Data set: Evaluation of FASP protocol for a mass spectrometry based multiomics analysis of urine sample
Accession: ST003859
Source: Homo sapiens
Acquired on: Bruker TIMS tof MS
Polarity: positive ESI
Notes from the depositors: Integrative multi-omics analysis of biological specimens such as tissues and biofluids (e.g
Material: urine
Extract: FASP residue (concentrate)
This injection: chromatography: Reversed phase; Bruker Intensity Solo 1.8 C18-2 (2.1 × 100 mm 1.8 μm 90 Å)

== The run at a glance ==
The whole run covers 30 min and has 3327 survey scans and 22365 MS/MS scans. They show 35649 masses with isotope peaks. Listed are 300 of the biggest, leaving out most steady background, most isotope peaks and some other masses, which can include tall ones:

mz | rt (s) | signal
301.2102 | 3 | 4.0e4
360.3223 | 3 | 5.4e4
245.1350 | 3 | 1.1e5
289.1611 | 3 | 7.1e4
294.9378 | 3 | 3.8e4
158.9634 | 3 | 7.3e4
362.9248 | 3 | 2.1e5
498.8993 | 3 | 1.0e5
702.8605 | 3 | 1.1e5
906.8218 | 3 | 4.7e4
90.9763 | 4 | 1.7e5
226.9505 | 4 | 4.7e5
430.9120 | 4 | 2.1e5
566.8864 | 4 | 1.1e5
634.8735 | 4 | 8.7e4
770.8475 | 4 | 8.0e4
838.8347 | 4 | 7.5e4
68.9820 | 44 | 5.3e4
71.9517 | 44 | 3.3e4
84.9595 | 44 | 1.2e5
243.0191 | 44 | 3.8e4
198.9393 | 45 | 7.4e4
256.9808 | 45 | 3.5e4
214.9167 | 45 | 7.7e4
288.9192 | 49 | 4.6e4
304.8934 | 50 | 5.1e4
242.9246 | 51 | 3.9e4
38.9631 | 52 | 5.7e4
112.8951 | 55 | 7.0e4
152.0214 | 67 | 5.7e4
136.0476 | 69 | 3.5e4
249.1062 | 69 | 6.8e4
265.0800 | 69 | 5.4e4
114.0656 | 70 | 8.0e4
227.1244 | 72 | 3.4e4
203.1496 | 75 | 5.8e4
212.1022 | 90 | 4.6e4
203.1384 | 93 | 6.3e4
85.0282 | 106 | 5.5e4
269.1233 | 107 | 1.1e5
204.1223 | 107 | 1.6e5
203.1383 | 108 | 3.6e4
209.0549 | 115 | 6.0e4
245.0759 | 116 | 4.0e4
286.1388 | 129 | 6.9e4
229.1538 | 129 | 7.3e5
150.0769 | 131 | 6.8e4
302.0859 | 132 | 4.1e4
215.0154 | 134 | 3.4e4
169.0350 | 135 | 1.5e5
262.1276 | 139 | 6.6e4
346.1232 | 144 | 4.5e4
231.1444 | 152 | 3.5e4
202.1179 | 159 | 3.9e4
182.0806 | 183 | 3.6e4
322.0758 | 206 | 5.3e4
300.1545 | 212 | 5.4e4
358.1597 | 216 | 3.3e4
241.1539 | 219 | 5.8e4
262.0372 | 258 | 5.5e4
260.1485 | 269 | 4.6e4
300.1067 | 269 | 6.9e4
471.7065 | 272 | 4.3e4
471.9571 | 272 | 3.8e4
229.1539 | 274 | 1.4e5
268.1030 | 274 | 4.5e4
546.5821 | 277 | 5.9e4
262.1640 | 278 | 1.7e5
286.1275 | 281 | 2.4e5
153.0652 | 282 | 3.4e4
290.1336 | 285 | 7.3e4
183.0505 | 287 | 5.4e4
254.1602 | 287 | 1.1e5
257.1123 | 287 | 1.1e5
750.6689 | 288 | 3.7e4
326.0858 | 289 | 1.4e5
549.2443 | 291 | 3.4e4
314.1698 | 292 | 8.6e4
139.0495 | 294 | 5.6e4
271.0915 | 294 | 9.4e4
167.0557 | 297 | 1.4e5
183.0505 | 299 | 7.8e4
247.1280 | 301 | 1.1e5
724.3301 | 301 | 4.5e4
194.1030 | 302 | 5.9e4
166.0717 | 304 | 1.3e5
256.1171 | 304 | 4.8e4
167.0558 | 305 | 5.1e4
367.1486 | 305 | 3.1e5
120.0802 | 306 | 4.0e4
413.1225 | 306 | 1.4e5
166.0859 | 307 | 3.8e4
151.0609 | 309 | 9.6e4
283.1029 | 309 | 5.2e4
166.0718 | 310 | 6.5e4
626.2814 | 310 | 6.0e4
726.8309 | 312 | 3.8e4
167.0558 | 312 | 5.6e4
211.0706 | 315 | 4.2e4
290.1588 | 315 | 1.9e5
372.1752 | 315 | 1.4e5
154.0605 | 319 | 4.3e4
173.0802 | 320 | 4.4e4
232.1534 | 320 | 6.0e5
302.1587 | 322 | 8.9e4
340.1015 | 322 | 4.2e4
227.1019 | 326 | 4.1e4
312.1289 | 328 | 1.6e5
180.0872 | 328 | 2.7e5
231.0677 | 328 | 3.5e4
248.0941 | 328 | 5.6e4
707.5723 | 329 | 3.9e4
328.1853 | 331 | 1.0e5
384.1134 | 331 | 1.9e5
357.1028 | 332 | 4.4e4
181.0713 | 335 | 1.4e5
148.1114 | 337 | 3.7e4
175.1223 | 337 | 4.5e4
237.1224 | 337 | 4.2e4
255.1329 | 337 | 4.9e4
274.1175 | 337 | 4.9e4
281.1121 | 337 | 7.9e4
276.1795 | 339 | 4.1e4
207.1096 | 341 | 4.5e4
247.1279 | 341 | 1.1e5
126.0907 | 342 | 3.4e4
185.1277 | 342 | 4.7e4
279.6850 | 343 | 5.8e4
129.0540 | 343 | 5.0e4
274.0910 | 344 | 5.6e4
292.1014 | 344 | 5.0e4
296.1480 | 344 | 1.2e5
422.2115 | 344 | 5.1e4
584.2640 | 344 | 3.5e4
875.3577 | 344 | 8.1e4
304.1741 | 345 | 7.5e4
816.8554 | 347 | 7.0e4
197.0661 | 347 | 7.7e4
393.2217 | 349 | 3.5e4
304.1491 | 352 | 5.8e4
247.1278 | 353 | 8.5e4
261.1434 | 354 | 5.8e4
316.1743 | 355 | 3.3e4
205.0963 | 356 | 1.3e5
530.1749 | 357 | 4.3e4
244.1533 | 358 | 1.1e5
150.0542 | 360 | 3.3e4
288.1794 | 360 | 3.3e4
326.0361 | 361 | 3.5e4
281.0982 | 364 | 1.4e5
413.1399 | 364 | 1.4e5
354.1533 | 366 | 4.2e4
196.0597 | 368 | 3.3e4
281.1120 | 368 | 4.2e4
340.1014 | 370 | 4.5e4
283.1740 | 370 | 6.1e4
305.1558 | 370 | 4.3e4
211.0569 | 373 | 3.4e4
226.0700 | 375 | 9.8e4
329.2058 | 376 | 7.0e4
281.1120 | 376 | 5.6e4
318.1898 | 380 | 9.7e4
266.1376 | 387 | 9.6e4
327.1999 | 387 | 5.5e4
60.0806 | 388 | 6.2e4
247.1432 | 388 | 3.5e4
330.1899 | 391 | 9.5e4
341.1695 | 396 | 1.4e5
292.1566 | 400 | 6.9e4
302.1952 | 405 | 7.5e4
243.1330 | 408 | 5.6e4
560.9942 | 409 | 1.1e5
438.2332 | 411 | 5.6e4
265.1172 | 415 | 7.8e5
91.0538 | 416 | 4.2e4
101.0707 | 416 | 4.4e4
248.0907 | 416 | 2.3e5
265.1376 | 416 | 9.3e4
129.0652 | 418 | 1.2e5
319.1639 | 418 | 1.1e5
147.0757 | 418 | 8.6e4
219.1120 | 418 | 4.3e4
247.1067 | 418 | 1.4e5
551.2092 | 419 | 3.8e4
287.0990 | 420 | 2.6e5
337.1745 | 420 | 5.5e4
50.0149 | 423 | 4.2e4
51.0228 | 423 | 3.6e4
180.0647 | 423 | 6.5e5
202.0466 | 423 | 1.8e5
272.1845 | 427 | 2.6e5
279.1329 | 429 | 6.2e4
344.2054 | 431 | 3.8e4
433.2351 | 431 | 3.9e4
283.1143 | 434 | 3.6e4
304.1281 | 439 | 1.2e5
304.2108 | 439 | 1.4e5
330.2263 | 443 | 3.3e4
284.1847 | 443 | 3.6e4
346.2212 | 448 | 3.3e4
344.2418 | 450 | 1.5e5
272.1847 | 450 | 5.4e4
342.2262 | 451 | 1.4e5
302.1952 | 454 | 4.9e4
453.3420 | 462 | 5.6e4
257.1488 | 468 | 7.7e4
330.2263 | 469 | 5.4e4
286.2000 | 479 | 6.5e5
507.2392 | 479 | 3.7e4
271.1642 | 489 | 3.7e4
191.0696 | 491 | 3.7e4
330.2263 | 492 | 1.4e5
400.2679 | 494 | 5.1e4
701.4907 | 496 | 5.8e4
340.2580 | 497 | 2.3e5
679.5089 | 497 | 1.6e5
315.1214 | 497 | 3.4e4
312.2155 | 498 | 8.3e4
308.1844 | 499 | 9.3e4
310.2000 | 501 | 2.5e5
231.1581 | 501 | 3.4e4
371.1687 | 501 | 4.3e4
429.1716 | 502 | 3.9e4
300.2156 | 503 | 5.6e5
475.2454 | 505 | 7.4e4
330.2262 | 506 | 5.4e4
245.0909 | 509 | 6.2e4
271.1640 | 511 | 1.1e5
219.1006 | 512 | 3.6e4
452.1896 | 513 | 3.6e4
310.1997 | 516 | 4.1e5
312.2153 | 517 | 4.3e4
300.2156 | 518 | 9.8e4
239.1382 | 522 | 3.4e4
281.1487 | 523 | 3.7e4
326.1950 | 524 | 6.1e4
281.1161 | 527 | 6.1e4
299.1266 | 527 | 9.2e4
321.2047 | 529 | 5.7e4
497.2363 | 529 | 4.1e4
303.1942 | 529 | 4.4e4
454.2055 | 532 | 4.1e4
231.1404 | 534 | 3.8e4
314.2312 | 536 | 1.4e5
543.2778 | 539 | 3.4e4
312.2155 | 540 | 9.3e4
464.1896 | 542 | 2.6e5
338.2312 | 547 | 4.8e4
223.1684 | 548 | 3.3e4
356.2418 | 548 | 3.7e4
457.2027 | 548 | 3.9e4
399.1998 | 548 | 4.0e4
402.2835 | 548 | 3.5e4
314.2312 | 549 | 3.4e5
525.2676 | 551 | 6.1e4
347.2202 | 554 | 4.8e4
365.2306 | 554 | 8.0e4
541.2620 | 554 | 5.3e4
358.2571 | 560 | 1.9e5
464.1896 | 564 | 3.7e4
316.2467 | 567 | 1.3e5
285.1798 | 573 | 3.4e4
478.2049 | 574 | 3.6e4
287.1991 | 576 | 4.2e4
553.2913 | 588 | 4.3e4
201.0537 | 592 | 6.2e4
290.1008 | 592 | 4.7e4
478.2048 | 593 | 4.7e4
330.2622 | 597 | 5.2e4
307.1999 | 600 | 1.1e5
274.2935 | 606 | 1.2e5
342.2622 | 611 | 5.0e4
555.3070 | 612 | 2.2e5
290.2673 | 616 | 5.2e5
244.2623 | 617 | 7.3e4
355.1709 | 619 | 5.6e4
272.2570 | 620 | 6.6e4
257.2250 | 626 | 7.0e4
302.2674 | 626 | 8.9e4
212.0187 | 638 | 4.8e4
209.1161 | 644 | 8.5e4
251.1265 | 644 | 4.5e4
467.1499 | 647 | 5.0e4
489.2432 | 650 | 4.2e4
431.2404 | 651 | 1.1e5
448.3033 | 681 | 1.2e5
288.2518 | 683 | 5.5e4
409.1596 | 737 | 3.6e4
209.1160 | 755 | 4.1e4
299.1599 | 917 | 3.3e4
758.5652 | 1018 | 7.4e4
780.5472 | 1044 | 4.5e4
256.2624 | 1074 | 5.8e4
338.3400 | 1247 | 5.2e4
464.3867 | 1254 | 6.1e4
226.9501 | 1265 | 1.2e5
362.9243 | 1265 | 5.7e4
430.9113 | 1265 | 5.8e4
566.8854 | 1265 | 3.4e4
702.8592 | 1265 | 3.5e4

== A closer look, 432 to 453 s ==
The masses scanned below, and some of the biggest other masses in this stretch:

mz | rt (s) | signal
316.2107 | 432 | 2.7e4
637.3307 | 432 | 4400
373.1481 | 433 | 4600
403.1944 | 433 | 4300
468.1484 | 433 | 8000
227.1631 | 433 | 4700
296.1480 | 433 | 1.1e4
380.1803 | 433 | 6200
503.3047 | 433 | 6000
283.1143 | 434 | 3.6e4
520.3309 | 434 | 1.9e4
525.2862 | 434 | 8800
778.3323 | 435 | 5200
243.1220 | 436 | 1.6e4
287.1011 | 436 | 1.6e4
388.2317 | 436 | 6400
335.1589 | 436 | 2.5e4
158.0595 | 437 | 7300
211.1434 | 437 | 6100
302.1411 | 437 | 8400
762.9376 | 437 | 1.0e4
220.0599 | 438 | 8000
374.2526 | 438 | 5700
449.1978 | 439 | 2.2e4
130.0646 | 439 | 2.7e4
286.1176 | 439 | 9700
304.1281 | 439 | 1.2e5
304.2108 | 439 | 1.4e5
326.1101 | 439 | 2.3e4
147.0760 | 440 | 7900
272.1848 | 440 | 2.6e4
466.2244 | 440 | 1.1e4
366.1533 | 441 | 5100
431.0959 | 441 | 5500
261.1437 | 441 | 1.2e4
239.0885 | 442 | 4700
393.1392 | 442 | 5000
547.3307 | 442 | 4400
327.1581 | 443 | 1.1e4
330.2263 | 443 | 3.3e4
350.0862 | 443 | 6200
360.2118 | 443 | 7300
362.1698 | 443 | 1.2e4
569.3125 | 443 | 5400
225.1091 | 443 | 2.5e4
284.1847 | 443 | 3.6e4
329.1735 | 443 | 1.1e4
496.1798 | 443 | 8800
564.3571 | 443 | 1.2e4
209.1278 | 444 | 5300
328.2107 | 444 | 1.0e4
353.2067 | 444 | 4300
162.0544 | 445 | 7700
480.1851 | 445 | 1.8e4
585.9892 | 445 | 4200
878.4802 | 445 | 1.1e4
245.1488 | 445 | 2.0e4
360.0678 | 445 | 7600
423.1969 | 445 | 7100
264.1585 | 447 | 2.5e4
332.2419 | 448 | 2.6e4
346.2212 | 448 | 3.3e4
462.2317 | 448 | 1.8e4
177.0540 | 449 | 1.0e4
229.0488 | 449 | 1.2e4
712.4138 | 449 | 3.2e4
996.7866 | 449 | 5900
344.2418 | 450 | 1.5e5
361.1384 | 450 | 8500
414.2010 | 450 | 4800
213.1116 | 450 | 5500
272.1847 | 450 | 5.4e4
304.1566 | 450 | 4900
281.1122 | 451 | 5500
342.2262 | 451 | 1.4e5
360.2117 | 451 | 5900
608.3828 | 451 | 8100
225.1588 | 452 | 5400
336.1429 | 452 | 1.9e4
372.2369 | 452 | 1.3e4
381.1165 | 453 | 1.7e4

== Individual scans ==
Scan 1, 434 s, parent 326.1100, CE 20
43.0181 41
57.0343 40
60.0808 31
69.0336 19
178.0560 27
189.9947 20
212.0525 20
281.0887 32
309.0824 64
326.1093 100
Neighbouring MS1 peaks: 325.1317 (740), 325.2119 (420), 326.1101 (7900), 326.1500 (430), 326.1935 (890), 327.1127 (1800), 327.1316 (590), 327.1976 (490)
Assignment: [M+Na]+ of C15H17N3O4; best candidate, uncertain: indol-3-ylacetylglutamine, NC(=O)CCC(NC(=O)Cc1c[nH]c2ccccc12)C(=O)O. Class: Carboxylic acids and derivatives. This ion alone may not settle the call.

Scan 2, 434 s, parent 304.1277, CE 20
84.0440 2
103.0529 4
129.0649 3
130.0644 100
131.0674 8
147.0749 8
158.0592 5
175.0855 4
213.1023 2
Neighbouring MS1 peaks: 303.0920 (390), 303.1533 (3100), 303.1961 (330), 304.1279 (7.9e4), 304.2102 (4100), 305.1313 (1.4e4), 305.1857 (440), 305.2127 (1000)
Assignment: Comes out with scan 1, and together they fit one molecule, C15H17N3O4, as [M+Na]+ there and [M+H]+ here. Likely indol-3-ylacetylglutamine, NC(=O)CCC(NC(=O)Cc1c[nH]c2ccccc12)C(=O)O (C15H17N3O4, [M+H]+). Class: Carboxylic acids and derivatives.
Ranked candidates for C15H17N3O4 [M+H]+: indol-3-ylacetylglutamine, NC(=O)CCC(NC(=O)Cc1c[nH]c2ccccc12)C(=O)O: 0.71; something else: 0.29

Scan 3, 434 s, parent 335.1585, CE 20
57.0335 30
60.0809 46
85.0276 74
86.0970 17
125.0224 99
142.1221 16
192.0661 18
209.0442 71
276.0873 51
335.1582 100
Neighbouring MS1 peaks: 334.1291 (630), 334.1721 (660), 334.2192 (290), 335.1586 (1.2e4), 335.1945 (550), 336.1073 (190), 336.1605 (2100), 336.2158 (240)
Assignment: Tentative composition C17H23N2O5+.

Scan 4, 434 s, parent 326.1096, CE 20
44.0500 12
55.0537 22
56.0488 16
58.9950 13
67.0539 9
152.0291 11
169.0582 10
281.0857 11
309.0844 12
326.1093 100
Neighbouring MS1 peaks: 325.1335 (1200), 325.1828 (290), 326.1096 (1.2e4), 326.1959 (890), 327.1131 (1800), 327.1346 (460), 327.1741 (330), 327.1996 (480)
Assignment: Elutes with scan 2, and together they fit one molecule, C15H17N3O4, as [M+H]+ there and [M+Na]+ here. [M+Na]+ of C15H17N3O4; best candidate, uncertain: indol-3-ylacetylglutamine, NC(=O)CCC(NC(=O)Cc1c[nH]c2ccccc12)C(=O)O. Class: Carboxylic acids and derivatives. This ion alone may not settle the call.

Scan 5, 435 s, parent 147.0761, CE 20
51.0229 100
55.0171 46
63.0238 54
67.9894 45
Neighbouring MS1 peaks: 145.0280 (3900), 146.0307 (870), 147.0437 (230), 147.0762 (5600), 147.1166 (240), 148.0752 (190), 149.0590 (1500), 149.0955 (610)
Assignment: Ion formula C5H11N2O3+; adduct and structure open. A better scan would help confirm this.

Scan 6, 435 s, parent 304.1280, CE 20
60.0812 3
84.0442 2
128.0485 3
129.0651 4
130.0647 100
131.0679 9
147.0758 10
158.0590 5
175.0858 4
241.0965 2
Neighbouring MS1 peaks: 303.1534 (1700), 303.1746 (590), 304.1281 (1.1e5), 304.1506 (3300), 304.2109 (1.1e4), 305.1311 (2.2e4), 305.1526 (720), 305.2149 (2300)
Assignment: Elutes with scan 1, and the two masses fit one molecule, C15H17N3O4, as [M+Na]+ there and [M+H]+ here. Likely indol-3-ylacetylglutamine, NC(=O)CCC(NC(=O)Cc1c[nH]c2ccccc12)C(=O)O (C15H17N3O4, [M+H]+). Class: Carboxylic acids and derivatives.
Ranked candidates for C15H17N3O4 [M+H]+: indol-3-ylacetylglutamine, NC(=O)CCC(NC(=O)Cc1c[nH]c2ccccc12)C(=O)O: 0.71; something else: 0.29

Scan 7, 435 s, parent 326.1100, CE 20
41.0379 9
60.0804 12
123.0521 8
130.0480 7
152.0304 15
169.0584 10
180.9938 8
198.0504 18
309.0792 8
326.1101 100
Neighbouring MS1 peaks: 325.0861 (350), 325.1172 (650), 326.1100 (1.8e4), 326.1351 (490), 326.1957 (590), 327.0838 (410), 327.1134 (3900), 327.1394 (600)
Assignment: Comes out with scan 2, and together they fit one molecule, C15H17N3O4, as [M+H]+ there and [M+Na]+ here. The ion is then C15H17N3NaO4+.

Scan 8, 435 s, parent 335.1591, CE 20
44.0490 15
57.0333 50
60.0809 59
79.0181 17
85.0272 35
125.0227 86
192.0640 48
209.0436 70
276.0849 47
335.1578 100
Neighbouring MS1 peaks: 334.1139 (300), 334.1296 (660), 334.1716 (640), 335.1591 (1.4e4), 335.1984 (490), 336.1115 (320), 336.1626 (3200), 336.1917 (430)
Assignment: Candidate ion formulas, none certain: C17H23N2O5+ 0.40. Neutral losses: C3H9N to 276.0849. By mass alone: 125.0227 C6H5O3+, 79.0181 C5H3O+, 60.0809 C3H10N+, 57.0333 C3H5O+, 44.0490 C2H6N+.

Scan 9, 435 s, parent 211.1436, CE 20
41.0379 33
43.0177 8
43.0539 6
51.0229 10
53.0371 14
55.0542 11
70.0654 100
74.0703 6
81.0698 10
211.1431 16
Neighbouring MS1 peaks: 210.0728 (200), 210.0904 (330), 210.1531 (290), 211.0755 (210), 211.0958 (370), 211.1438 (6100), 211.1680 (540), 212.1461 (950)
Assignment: Tentative composition C11H19N2O2+. Class: Carboxylic acids and derivatives.
Ranked candidates for C11H18N2O2 [M+H]+: Cyclo(proline-leucine), CC(C)CC1NC(=O)C2CCCN2C1=O: 0.12; something else: 0.88

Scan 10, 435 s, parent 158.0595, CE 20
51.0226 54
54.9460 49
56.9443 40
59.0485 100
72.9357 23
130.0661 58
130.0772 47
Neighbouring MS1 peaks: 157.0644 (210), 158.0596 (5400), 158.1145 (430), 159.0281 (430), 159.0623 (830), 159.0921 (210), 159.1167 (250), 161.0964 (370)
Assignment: By mass alone: 51.0226 C4H3+.

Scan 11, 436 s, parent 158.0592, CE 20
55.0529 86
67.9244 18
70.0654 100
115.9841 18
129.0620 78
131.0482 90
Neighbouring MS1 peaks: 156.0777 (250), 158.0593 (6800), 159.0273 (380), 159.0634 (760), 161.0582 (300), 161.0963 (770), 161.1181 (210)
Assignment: Neutral losses: HCN to 131.0482. By mass alone: 70.0654 C4H8N+. Often a marker: 70.0654 (proline immonium); isomers are possible.

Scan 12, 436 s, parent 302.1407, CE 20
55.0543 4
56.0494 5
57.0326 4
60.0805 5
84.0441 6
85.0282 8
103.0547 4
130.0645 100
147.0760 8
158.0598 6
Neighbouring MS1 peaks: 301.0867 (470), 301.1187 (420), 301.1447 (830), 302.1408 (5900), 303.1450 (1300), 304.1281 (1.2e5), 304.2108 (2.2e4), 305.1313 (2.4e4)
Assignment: Candidate ion formulas, none certain: C14H24NO4S+ 0.40. By mass alone: 130.0645 C9H8N+, 85.0282 C4H5O2+, 84.0441 C4H6NO+, 56.0494 C3H6N+. Often a marker: 130.0645 (indole methylene); isomers are possible.

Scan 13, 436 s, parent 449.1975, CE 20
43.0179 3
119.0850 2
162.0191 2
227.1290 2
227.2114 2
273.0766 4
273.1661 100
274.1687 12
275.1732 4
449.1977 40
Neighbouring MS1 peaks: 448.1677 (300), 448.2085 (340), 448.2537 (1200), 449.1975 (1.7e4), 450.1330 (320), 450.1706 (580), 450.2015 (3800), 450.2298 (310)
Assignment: Tentative composition C18H34NaO11+.

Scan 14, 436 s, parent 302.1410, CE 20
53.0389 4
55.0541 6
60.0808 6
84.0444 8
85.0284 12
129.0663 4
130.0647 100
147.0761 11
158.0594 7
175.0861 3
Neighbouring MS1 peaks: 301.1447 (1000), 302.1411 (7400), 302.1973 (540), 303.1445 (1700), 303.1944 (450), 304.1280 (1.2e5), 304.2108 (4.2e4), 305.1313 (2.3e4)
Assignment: Candidate ion formulas, none certain: C14H24NO4S+ 0.37. By mass alone: 130.0647 C9H8N+, 85.0284 C4H5O2+, 84.0444 C4H6NO+, 60.0808 C3H10N+, 55.0541 C4H7+. Often a marker: 130.0647 (indole methylene); isomers are possible.

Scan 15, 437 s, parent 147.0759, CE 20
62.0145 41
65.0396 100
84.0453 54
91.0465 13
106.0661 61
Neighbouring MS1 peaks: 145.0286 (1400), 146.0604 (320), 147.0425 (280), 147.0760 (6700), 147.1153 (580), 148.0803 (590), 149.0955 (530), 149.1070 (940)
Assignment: Tentative composition C5H11N2O3+. A better scan would help confirm this.

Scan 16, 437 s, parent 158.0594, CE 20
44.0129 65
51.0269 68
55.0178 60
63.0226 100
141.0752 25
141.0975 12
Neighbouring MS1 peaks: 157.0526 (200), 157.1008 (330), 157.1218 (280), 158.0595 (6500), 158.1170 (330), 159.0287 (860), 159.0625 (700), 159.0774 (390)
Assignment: Tentative composition C10H8NO+.
Ranked candidates: C1=Cc2oc[n+]3cccc(c23)C1 as [M]+: 0.22; C1=C2CC2=NOc2ccccc21 as [M+H]+: 0.04; 4-(3-oxoprop-2-enyl)benzonitrile, N#Cc1ccc(CC=C=O)cc1 as [M+H]+: 0.04; something else: 0.70

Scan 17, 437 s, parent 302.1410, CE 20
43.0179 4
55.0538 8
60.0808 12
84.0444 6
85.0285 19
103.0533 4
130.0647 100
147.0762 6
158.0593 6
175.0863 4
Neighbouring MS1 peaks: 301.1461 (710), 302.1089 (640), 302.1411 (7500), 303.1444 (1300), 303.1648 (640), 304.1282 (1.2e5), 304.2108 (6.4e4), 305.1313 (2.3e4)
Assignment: Candidate ion formulas, none certain: C14H24NO4S+ 0.77. By mass alone: 130.0647 C9H8N+, 85.0285 C4H5O2+, 84.0444 C4H6NO+, 60.0808 C3H10N+, 55.0538 C4H7+. Often a marker: 130.0647 (indole methylene), 85.0285 (the acylcarnitine marker); isomers are possible.

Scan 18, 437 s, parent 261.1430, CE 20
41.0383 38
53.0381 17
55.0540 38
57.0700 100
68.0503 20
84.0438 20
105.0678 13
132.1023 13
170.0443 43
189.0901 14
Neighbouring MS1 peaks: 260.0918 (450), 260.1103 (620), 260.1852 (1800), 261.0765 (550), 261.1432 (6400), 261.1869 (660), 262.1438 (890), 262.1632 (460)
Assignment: Tentative composition C11H21N2O5+. This ion alone may not settle the call.

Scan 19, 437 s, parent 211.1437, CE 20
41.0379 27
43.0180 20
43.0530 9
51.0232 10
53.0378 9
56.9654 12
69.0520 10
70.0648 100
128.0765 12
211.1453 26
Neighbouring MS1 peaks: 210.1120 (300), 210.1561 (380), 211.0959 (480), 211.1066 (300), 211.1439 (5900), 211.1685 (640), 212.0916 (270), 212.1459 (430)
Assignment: Tentatively Cyclo(proline-leucine), CC(C)CC1NC(=O)C2CCCN2C1=O or a related isomer (C11H18N2O2, [M+H]+). Class: Carboxylic acids and derivatives.

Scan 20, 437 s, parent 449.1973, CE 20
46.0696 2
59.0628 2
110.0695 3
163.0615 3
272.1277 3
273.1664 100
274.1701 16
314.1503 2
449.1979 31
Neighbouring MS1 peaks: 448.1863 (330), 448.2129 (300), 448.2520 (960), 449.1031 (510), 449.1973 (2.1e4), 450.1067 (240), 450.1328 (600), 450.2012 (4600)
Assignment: Tentative composition C18H34NaO11+.

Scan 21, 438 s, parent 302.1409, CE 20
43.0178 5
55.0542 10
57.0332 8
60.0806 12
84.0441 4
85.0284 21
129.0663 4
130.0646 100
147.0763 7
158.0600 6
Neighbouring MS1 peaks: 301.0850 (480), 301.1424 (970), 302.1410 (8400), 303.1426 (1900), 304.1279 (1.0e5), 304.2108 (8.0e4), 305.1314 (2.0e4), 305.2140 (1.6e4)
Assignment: Candidate ion formulas, none certain: C14H24NO4S+ 0.48. By mass alone: 130.0646 C9H8N+, 85.0284 C4H5O2+, 60.0806 C3H10N+, 57.0332 C3H5O+, 55.0542 C4H7+. Often a marker: 130.0646 (indole methylene), 85.0284 (the acylcarnitine marker); isomers are possible.

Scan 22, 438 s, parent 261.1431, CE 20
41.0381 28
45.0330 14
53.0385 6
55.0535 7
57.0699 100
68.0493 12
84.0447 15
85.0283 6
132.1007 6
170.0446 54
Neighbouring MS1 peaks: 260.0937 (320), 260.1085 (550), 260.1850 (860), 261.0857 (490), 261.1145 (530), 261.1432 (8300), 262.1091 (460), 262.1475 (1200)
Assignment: [M+H]+ of C11H20N2O5; best candidate, uncertain: 5-amino-2-[(2-butoxyacetyl)amino]-5-oxopentanoic acid, CCCCOCC(=O)NC(CCC(N)=O)C(=O)O.
Ranked candidates for C11H20N2O5 [M+H]+: 5-amino-2-[(2-butoxyacetyl)amino]-5-oxopentanoic acid, CCCCOCC(=O)NC(CCC(N)=O)C(=O)O: 0.61; something else: 0.39

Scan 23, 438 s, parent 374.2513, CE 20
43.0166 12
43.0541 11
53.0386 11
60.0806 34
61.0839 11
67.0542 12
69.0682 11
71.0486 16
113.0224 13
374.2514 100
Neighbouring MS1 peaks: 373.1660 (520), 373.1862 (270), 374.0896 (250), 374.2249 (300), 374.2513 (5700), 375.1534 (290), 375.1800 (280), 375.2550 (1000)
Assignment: Candidate ion formulas, none certain: C19H36NO6+ 0.26. By mass alone: 113.0224 C5H5O3+, 71.0486 C4H7O+, 67.0542 C5H7+, 60.0806 C3H10N+, 53.0386 C4H5+.

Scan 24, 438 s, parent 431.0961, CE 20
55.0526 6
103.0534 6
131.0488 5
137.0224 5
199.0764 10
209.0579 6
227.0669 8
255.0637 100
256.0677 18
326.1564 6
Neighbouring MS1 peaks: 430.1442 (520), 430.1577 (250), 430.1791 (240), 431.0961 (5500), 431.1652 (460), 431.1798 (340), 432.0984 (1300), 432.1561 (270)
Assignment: Ion formula C21H19O10+; adduct and structure open.

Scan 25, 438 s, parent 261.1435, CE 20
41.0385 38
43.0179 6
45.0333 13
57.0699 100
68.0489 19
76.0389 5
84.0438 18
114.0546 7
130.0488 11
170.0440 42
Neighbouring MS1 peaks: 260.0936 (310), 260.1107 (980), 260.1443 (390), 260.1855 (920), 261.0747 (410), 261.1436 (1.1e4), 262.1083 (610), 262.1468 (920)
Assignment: [M+H]+ of C11H20N2O5; best candidate, uncertain: 5-amino-2-[(2-butoxyacetyl)amino]-5-oxopentanoic acid, CCCCOCC(=O)NC(CCC(N)=O)C(=O)O.
Ranked candidates for C11H20N2O5 [M+H]+: 5-amino-2-[(2-butoxyacetyl)amino]-5-oxopentanoic acid, CCCCOCC(=O)NC(CCC(N)=O)C(=O)O: 0.61; something else: 0.39

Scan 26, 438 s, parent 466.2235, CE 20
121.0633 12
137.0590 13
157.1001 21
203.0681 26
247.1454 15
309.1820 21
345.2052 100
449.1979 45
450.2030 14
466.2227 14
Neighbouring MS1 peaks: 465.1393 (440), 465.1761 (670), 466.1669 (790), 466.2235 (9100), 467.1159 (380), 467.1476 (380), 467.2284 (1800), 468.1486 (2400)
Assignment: Neutral losses: NH3 to 449.1979. By mass alone: 157.1001 C12H13+.

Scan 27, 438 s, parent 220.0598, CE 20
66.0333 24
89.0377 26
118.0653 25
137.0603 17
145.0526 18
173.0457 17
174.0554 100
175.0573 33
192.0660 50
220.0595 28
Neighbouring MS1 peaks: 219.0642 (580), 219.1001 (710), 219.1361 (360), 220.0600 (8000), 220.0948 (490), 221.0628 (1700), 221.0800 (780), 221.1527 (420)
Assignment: Tentative composition C11H10NO4+.

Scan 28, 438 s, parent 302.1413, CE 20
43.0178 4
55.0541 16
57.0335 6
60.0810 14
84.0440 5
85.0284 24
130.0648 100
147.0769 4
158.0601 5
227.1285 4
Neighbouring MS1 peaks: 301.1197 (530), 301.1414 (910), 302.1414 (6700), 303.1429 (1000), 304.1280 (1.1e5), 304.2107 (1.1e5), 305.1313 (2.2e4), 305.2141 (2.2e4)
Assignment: Candidate ion formulas, none certain: C14H24NO4S+ 0.22. By mass alone: 130.0648 C9H8N+, 85.0284 C4H5O2+, 60.0810 C3H10N+, 57.0335 C3H5O+, 55.0541 C4H7+. Often a marker: 130.0648 (indole methylene), 85.0284 (the acylcarnitine marker); isomers are possible.

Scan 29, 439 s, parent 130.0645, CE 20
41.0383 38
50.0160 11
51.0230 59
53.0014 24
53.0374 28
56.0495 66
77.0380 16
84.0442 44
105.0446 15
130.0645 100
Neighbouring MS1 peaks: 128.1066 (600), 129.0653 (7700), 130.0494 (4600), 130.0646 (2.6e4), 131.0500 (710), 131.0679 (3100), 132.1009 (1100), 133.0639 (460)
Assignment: Comes out with scan 2, whose fragments include this mass, so it may be a piece broken off in the ion source. Without that clue: Ion formula C9H8N+; adduct and structure open. A better scan would help confirm this.

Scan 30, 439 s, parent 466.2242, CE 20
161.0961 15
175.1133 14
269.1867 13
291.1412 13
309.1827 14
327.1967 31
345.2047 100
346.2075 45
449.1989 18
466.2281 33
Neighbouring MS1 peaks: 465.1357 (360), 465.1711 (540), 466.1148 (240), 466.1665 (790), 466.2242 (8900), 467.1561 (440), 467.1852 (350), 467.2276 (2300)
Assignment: Neutral losses: NH3 to 449.1989.

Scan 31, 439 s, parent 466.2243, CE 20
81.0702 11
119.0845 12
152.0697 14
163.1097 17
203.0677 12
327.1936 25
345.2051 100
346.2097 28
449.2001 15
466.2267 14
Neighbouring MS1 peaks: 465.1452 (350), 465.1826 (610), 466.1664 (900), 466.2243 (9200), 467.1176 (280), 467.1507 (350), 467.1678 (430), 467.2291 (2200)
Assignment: By mass alone: 152.0697 C8H10NO2+, 119.0845 C9H11+.

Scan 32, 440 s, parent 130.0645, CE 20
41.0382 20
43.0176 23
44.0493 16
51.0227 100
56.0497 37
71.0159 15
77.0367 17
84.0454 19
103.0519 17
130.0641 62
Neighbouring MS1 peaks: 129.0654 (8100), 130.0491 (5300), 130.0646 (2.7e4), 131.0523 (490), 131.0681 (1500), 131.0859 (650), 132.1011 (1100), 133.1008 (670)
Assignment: Appears at about the same time as scan 2, which has this ion among its fragments, so it may be a piece broken off in the ion source. From this scan alone: Ion formula C9H8N+; adduct and structure open. A better scan would help confirm this.

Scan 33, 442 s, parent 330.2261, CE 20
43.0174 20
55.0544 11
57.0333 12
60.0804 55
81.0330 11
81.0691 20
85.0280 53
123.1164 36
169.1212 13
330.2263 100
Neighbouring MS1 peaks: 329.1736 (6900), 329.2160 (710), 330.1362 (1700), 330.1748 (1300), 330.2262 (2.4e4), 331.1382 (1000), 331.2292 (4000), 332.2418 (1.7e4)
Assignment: [M+H]+ of CAR 10:1;O, C17H31NO5 (rule-based lipid annotation).

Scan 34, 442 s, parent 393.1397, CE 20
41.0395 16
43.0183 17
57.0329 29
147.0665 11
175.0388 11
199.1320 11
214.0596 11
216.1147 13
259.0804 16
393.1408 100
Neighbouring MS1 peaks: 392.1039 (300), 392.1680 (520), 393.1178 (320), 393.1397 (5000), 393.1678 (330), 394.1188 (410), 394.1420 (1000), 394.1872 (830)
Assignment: By mass alone: 57.0329 C3H5O+.

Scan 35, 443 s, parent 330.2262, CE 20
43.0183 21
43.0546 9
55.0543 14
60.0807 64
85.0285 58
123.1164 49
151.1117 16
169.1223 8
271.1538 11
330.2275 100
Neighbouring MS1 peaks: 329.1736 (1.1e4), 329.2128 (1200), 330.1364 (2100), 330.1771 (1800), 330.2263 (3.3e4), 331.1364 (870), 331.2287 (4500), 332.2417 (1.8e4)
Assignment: Fragments are those of a acylcarnitine. Mass fits CAR 10:1;O, C17H31NO5, as [M+H]+.

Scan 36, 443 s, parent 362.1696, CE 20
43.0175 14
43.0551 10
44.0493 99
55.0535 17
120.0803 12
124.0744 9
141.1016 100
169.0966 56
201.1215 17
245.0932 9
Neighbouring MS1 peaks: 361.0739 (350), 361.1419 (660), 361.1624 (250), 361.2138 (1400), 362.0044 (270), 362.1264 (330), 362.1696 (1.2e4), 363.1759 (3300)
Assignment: Tentative composition C18H24N3O5+.

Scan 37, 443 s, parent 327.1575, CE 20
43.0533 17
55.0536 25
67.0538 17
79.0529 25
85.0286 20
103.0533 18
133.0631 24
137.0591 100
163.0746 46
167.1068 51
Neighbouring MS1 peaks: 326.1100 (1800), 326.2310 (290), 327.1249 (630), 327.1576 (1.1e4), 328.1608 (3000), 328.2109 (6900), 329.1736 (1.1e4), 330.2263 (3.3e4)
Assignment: Ion formula C20H23O4+; adduct and structure open.

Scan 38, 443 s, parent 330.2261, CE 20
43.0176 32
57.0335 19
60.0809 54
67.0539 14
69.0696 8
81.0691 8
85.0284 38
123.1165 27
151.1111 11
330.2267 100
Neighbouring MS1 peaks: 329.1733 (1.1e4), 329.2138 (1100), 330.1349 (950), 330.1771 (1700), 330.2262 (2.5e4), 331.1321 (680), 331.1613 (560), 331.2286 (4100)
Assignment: Lipid: CAR 10:1;O (C17H31NO5, [M+H]+).

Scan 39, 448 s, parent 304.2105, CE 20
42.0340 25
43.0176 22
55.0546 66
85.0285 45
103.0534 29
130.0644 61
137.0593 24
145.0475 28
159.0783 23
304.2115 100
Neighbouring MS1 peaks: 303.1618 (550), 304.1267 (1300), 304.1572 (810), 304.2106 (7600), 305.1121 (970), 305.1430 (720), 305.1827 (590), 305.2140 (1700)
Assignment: Level 3: CAR 8:0;O | C15H29NO5 | [M+H]+.

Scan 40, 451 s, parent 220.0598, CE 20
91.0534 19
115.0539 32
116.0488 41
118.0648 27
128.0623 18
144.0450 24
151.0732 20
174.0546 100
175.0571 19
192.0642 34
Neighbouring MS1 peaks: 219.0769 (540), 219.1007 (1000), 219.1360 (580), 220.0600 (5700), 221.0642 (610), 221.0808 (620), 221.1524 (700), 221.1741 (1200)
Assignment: Ion formula C11H10NO4+; adduct and structure open.

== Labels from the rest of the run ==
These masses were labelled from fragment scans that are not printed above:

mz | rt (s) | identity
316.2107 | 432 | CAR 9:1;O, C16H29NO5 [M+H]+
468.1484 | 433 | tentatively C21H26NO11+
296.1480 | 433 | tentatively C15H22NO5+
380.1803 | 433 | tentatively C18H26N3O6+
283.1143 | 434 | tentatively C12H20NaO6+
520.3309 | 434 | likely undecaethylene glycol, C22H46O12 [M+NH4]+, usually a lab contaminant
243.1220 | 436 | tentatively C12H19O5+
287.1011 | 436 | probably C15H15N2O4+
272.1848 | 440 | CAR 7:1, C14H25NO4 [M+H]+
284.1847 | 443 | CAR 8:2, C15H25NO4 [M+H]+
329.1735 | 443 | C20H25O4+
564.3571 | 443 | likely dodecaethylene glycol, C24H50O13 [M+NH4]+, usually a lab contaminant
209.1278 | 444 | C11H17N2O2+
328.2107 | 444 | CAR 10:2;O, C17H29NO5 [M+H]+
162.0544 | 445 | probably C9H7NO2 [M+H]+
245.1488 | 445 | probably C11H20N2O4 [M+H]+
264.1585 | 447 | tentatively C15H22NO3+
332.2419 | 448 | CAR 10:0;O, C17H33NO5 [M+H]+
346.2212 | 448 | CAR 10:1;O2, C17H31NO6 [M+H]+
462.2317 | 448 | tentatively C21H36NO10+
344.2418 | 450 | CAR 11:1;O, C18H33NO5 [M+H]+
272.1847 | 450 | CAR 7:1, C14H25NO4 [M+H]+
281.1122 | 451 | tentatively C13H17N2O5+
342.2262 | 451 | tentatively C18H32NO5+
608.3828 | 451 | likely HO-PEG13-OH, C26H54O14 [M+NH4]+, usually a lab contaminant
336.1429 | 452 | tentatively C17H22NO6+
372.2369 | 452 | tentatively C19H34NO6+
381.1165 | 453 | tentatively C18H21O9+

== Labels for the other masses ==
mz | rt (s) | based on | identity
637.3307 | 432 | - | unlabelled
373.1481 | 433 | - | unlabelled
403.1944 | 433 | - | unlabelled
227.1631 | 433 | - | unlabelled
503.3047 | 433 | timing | probably [M+H]+ of the molecule that gives 520.3309 (likely undecaethylene glycol), usually a lab contaminant
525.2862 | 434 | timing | probably [M+Na]+ of the molecule that gives 520.3309 (likely undecaethylene glycol), usually a lab contaminant
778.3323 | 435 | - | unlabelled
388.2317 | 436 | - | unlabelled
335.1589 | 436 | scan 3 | tentatively C17H23N2O5+
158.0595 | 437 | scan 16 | tentatively C10H8NO+
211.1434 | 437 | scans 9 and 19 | tentatively Cyclo(proline-leucine) or an isomer, C11H18N2O2 [M+H]+
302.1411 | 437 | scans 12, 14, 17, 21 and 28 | unlabelled
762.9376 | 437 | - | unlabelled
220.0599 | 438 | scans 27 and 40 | tentatively C11H10NO4+
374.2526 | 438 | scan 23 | unlabelled
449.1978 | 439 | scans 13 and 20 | tentatively C18H34NaO11+
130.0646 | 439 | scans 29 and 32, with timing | C9H8N+, probably an in-source fragment of the molecule that gives 304.1281 (likely indol-3-ylacetylglutamine)
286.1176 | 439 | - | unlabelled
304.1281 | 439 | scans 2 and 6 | likely indol-3-ylacetylglutamine, C15H17N3O4 [M+H]+
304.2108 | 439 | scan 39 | CAR 8:0;O, C15H29NO5 [M+H]+
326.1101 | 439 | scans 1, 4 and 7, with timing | probably [M+Na]+ of the molecule that gives 304.1281 (likely indol-3-ylacetylglutamine)
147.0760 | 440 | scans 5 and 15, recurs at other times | probably C5H11N2O3+ (perhaps background, or a peak's tail)
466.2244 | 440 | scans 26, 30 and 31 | unlabelled
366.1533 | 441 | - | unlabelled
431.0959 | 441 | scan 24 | C21H19O10+
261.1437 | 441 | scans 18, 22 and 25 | tentatively 5-amino-2-[(2-butoxyacetyl)amino]-5-oxopentanoic acid, C11H20N2O5 [M+H]+
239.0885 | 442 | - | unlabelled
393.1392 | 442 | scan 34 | unlabelled
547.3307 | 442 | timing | probably [M+H]+ of the molecule that gives 564.3571 (likely dodecaethylene glycol), usually a lab contaminant
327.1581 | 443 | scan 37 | C20H23O4+
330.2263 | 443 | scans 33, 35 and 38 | CAR 10:1;O, C17H31NO5 [M+H]+
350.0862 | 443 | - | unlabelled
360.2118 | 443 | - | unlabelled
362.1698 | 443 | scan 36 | tentatively C18H24N3O5+
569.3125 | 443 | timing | probably [M+Na]+ of the molecule that gives 564.3571 (likely dodecaethylene glycol), usually a lab contaminant
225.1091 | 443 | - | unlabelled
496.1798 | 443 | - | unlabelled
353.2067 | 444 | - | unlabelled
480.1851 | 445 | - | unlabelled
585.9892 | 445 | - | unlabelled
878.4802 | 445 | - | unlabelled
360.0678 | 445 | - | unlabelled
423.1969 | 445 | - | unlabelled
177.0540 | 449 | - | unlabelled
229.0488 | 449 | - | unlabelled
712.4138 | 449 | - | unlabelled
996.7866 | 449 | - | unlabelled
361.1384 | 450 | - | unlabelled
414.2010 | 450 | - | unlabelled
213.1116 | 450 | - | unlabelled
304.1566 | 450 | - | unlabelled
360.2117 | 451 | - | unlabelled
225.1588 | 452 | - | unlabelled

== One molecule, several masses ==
- At 434 s, 3 masses probably come from one molecule, likely undecaethylene glycol (C22H46O12), usually a lab contaminant: 520.3309 [M+NH4]+, 503.3047 [M+H]+ and 525.2862 [M+Na]+.
- At 439 s, 3 masses probably come from one molecule, likely indol-3-ylacetylglutamine (C15H17N3O4): 304.1281 [M+H]+, 326.1101 [M+Na]+ and 130.0646 fragment.
- At 443 s, 3 masses probably come from one molecule, likely dodecaethylene glycol (C24H50O13), usually a lab contaminant: 564.3571 [M+NH4]+, 547.3307 [M+H]+ and 569.3125 [M+Na]+.